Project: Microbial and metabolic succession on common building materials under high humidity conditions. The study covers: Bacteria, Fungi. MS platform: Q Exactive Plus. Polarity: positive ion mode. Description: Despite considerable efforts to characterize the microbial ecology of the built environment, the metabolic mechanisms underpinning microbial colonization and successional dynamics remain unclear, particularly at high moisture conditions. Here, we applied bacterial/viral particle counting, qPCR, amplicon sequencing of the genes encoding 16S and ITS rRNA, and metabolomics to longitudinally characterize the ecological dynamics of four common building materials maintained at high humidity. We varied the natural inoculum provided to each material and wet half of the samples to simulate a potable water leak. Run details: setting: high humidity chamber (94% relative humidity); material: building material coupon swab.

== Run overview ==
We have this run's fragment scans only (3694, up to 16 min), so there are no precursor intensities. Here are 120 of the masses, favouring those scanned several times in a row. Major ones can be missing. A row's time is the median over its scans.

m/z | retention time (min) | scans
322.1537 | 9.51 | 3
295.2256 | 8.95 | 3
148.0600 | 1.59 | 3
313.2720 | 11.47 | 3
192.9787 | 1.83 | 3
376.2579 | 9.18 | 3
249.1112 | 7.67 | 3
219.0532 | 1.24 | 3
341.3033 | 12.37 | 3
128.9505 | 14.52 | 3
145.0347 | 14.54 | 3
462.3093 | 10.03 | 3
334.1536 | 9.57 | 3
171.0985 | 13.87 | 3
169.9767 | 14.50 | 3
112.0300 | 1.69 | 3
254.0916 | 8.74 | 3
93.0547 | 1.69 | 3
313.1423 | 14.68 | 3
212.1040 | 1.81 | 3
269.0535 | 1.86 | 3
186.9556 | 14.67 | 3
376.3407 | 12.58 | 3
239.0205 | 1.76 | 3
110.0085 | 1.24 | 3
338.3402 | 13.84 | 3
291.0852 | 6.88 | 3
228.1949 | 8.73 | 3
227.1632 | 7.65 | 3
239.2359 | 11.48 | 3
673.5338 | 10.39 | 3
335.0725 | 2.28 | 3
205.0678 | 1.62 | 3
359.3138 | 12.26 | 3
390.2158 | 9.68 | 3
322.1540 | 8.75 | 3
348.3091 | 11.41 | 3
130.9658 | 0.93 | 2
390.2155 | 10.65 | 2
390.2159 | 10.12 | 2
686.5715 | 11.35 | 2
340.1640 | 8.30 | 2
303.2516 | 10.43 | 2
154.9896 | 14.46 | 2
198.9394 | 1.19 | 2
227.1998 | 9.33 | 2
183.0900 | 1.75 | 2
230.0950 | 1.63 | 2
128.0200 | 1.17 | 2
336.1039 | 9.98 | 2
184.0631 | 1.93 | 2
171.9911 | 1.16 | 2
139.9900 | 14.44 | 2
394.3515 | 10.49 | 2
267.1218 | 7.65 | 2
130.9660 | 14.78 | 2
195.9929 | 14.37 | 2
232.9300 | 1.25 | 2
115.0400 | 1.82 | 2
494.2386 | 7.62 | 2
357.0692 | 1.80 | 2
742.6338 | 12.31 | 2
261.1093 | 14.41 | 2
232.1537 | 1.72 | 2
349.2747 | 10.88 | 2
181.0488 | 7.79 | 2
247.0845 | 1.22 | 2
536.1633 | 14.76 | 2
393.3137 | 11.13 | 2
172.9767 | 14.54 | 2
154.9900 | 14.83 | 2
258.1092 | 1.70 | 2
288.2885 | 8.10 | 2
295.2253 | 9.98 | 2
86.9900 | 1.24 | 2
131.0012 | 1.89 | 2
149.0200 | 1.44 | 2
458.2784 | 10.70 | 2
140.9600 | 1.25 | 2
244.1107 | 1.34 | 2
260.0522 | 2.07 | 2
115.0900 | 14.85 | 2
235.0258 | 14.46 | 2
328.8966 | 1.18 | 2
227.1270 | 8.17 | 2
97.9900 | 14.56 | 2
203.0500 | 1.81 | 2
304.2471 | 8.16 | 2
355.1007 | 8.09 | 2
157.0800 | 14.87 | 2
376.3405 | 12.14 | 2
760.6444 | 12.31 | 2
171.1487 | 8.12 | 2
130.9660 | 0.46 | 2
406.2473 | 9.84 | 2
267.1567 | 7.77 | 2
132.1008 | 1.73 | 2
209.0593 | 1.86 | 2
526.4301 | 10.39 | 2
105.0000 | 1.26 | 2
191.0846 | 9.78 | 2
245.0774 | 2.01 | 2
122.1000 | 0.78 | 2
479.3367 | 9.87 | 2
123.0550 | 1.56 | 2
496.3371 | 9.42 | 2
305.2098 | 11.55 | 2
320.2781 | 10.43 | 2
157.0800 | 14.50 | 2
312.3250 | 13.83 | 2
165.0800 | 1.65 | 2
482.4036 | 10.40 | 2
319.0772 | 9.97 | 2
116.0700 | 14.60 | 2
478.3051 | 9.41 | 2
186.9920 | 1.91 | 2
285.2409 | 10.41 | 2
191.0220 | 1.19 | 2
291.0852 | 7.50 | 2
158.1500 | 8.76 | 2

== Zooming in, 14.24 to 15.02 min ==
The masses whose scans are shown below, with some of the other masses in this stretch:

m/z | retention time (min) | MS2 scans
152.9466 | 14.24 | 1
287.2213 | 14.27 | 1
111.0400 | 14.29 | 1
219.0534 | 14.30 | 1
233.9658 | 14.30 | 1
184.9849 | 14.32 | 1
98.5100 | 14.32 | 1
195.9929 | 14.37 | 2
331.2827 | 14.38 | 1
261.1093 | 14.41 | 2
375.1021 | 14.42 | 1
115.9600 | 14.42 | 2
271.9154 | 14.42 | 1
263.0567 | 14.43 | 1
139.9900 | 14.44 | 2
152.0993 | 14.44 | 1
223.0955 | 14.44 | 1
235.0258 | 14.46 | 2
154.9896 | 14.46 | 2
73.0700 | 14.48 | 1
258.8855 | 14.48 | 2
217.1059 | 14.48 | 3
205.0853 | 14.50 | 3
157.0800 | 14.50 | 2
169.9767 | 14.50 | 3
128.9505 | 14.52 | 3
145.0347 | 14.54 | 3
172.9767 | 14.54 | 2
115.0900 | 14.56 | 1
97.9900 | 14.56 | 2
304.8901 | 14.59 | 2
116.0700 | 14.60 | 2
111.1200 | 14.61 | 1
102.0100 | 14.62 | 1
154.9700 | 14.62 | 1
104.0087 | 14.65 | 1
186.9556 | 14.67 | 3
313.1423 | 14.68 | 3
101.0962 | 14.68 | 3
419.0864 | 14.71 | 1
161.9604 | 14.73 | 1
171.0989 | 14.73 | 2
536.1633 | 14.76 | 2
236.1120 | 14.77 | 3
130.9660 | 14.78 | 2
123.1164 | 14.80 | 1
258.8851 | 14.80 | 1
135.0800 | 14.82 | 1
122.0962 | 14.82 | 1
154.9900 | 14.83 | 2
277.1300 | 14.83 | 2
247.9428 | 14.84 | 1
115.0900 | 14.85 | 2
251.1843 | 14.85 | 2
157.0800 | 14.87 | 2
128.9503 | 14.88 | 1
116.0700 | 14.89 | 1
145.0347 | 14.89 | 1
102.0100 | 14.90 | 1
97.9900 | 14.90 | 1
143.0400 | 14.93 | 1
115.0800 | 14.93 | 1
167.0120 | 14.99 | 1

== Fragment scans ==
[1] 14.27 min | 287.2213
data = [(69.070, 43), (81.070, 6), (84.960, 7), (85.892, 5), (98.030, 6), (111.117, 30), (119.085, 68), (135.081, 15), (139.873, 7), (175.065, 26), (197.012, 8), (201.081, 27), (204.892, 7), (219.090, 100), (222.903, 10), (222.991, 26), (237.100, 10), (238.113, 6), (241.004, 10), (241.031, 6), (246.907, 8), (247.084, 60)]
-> Best ion formula, uncertain: C16H31O4+. Much of the strong signal is not assigned to this ion.

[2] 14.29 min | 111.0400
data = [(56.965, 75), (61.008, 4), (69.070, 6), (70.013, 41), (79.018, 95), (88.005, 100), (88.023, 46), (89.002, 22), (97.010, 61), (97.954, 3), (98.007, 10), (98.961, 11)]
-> No confident formula. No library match.

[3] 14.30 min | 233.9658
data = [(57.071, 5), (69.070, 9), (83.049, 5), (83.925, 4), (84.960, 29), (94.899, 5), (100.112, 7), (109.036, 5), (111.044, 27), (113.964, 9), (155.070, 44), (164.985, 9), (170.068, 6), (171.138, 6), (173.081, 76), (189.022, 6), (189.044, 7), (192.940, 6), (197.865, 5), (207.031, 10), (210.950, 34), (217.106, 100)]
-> No confident formula. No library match.

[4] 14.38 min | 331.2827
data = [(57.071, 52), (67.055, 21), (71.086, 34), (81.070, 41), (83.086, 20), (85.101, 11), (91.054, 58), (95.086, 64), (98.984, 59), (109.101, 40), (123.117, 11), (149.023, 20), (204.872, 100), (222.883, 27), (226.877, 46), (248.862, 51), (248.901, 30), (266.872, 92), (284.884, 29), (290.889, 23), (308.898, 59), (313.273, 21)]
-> C19H39O4+; most likely C19H38O4 as [M+H]+. No structure assigned. Much of the strong signal is not assigned to this ion.

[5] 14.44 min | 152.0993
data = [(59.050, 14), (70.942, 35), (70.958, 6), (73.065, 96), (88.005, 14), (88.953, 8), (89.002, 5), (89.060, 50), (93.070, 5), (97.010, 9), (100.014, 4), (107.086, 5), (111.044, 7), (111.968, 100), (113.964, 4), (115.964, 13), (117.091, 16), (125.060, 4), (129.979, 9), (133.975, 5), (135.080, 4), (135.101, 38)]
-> Best ion formula, uncertain: C6H15O4+. What was isolated is the M+1 isotope of that ion.

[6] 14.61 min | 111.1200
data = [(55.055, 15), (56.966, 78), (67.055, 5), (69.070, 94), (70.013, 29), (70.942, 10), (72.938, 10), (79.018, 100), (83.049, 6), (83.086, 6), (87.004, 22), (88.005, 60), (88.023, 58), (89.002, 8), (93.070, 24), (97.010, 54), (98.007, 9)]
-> No confident formula. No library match.

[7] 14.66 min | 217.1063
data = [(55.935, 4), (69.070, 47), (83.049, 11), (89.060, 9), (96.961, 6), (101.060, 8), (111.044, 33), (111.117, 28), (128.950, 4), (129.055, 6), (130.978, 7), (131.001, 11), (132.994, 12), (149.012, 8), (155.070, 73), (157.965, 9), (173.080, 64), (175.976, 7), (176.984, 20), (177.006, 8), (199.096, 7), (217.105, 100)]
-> Tentative formulas, best first: C10H17O5+ 0.88. The first would be C10H16O5 as [M+H]+. If C10H17O5+: fragments: 199.096 C10H15O4+, 173.080 C8H13O4+, 155.070 C8H11O3+, 129.055 C6H9O3+, 111.117 C8H15+, 111.044 C6H7O2+, 101.060 C5H9O2+, 89.060 C4H9O2+, 83.049 C5H7O+, 69.070 C5H9+. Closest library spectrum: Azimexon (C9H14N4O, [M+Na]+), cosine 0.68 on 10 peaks; too weak to name it.

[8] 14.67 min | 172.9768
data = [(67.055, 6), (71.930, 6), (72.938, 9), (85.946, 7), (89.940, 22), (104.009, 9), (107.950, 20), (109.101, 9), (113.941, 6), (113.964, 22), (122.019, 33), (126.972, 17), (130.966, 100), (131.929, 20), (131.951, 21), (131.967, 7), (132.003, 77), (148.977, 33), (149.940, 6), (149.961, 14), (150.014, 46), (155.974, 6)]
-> Reads as inorganic or metal-containing ion. Estimated probability 0.80.

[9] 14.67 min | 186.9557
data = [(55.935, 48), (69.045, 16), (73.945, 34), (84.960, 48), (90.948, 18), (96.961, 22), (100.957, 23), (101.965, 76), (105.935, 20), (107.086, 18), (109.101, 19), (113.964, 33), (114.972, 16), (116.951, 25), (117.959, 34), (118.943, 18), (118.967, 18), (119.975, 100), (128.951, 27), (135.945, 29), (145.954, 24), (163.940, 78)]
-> Reads as inorganic or metal-containing ion. Estimated probability 0.80.

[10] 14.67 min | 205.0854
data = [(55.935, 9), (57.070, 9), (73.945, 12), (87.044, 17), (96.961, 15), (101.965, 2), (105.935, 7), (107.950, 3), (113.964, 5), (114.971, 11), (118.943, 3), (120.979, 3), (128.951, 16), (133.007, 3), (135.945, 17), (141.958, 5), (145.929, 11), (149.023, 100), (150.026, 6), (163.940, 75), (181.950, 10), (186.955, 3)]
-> Tentatively Monobutyl phthalate, CCCCOC(=O)c1ccccc1C(=O)O or a related isomer (C12H14O4, [M+H-H2O]+). Much of the strong signal is not assigned to this ion.

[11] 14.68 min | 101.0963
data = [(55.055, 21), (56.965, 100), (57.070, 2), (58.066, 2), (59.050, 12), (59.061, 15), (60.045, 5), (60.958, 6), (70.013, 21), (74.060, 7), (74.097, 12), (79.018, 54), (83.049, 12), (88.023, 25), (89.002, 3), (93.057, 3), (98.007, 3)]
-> Best ion formula, uncertain: C6H13O+. A better scan would help confirm this. Much of the strong signal is not assigned to this ion.

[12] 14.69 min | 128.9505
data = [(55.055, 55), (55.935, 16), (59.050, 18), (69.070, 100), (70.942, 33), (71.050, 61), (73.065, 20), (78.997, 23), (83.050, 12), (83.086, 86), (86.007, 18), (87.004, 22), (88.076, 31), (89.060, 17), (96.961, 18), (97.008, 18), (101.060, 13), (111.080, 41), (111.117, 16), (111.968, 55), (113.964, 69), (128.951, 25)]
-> Best ion formula, uncertain: C2H3Cl2O2+. This spectrum alone may not be enough to confirm it. Much of the strong signal is not assigned to this ion.

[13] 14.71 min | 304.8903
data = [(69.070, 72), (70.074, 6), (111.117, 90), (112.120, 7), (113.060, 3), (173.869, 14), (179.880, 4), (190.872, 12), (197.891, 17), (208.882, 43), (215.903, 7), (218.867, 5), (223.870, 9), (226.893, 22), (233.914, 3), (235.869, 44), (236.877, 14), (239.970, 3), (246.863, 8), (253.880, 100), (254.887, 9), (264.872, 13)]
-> Reads as inorganic or metal-containing ion. Estimated probability 0.80.

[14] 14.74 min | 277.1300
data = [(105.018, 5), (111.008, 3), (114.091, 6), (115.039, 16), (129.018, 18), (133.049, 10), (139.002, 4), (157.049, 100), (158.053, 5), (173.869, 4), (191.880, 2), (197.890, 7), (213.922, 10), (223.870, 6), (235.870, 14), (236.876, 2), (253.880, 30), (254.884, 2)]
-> Small ions: 115.039 C5H7O3+, 105.018 C3H5O4+. No confident formula. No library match.

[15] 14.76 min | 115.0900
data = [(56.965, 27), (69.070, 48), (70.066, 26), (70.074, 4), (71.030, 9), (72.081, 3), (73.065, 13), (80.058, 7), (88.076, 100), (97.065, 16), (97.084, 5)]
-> No confident formula. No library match.

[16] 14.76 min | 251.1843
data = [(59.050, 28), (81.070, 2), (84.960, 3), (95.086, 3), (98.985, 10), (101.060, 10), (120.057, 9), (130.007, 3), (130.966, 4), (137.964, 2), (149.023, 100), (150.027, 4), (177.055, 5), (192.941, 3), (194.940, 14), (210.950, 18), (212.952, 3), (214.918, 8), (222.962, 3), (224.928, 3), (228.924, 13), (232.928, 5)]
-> Best ion formula, uncertain: C12H27O5+. This spectrum alone may not be enough to confirm it. Much of the strong signal is not assigned to this ion.

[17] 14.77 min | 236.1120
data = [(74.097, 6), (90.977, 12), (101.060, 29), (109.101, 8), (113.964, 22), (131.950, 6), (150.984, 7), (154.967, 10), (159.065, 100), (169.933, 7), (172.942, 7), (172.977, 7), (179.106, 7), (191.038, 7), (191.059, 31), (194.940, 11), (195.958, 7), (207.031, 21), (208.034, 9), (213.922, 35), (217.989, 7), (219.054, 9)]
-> [M+NH4]+ of C9H14O6; best candidate, uncertain: triacetin, CC(=O)OCC(COC(C)=O)OC(C)=O.

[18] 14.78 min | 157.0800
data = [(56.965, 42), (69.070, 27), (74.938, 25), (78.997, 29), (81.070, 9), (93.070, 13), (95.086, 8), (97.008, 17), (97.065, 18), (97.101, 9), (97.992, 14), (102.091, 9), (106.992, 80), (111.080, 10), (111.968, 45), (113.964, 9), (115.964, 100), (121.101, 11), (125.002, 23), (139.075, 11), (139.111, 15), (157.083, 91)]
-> Small ions: 97.101 C7H13+, 95.086 C7H11+, 93.070 C7H9+, 81.070 C6H9+, 69.070 C5H9+. No confident formula. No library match.

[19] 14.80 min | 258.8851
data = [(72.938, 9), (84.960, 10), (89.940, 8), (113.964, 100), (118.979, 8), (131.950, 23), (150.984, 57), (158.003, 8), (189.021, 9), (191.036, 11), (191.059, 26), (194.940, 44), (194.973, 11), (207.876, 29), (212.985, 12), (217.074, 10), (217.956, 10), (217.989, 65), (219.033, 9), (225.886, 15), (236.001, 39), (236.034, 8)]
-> Reads as inorganic or metal-containing ion. Estimated probability 0.80.

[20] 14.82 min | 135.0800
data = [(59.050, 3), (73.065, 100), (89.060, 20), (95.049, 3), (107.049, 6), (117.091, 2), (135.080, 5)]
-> Ion formula C9H11O+; adduct and structure open.

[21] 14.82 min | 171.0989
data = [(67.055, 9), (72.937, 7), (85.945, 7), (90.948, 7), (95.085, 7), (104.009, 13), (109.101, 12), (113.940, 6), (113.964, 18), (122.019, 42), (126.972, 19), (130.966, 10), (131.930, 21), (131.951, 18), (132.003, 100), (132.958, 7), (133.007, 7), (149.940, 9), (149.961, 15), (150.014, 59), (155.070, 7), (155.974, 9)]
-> Ion formula C7H16NaO3+; adduct and structure open. Another ion of the same compound would help confirm this. Much of the strong signal is not assigned to this ion.

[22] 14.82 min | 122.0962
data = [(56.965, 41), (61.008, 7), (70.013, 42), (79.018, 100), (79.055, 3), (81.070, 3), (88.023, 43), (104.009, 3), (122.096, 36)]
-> Best ion formula, uncertain: C8H12N+. A better scan would help confirm this. Much of the strong signal is not assigned to this ion.

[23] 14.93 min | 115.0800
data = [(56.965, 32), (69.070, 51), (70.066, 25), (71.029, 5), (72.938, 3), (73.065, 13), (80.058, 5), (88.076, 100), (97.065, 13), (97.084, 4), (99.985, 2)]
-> No confident formula. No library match.

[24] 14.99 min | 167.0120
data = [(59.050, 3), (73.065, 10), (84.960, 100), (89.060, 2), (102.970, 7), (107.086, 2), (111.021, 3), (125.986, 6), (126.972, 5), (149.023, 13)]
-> Reads as inorganic or metal-containing ion. Estimated probability 0.80.

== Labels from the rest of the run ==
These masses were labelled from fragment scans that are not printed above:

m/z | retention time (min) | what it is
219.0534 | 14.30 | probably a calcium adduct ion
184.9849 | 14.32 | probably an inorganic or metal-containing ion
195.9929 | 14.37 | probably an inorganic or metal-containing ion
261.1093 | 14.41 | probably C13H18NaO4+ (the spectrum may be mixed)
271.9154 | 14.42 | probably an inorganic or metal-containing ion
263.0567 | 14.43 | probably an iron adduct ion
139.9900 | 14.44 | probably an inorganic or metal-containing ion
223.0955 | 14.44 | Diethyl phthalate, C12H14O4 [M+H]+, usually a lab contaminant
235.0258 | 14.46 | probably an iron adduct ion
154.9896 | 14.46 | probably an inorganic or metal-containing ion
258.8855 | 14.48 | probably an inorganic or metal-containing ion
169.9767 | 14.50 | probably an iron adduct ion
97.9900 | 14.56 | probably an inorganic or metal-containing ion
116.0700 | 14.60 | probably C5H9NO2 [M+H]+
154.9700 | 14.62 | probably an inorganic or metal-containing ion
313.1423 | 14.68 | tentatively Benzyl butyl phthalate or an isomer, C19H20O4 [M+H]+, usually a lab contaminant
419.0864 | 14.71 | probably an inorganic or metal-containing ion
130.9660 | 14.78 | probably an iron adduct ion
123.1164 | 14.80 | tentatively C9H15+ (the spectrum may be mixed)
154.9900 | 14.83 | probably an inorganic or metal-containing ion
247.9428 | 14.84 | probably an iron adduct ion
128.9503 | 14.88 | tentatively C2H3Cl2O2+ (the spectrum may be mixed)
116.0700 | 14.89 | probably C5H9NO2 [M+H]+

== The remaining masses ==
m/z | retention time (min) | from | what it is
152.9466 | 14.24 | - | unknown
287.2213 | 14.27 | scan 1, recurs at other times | tentatively C16H31O4+ (the spectrum may be mixed) (perhaps background, or a peak's tail)
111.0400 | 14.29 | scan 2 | unknown
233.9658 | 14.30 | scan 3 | unknown
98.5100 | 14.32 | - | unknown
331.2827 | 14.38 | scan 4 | probably C19H38O4 [M+H]+ (the spectrum may be mixed)
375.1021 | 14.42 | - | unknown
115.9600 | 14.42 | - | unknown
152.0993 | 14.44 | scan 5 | perhaps an isotope peak of C6H15O4+
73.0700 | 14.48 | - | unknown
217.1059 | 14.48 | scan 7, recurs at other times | unknown (perhaps background, or a peak's tail)
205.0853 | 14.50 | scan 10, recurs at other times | tentatively Monobutyl phthalate or an isomer, C12H14O4 [M+H-H2O]+ (the spectrum may be mixed), usually a lab contaminant (perhaps background, or a peak's tail)
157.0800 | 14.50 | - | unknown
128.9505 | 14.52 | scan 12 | tentatively C2H3Cl2O2+ (the spectrum may be mixed)
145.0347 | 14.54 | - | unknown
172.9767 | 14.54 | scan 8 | probably an inorganic or metal-containing ion
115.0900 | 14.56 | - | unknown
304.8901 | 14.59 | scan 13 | probably an inorganic or metal-containing ion
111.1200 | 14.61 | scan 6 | unknown
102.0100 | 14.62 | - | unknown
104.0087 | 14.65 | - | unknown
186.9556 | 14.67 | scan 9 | probably an inorganic or metal-containing ion
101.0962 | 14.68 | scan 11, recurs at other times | tentatively C6H13O+ (the spectrum may be mixed) (perhaps background, or a peak's tail)
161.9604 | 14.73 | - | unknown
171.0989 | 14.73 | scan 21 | probably C7H16NaO3+ (the spectrum may be mixed)
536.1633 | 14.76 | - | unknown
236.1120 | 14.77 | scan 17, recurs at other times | tentatively triacetin, C9H14O6 [M+NH4]+ (perhaps background, or a peak's tail)
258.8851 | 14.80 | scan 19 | probably an inorganic or metal-containing ion
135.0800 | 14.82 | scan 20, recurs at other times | probably C9H11O+ (perhaps background, or a peak's tail)
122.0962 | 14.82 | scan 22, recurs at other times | tentatively C8H12N+ (the spectrum may be mixed) (perhaps background, or a peak's tail)
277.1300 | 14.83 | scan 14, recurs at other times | unknown (perhaps background, or a peak's tail)
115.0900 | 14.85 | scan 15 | unknown
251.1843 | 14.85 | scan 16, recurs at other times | tentatively C12H27O5+ (the spectrum may be mixed) (perhaps background, or a peak's tail)
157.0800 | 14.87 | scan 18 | unknown
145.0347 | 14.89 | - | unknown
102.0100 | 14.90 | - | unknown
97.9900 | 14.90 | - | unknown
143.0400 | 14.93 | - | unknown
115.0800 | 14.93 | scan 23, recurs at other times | unknown (perhaps background, or a peak's tail)
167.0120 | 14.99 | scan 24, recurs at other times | probably an inorganic or metal-containing ion (perhaps background, or a peak's tail)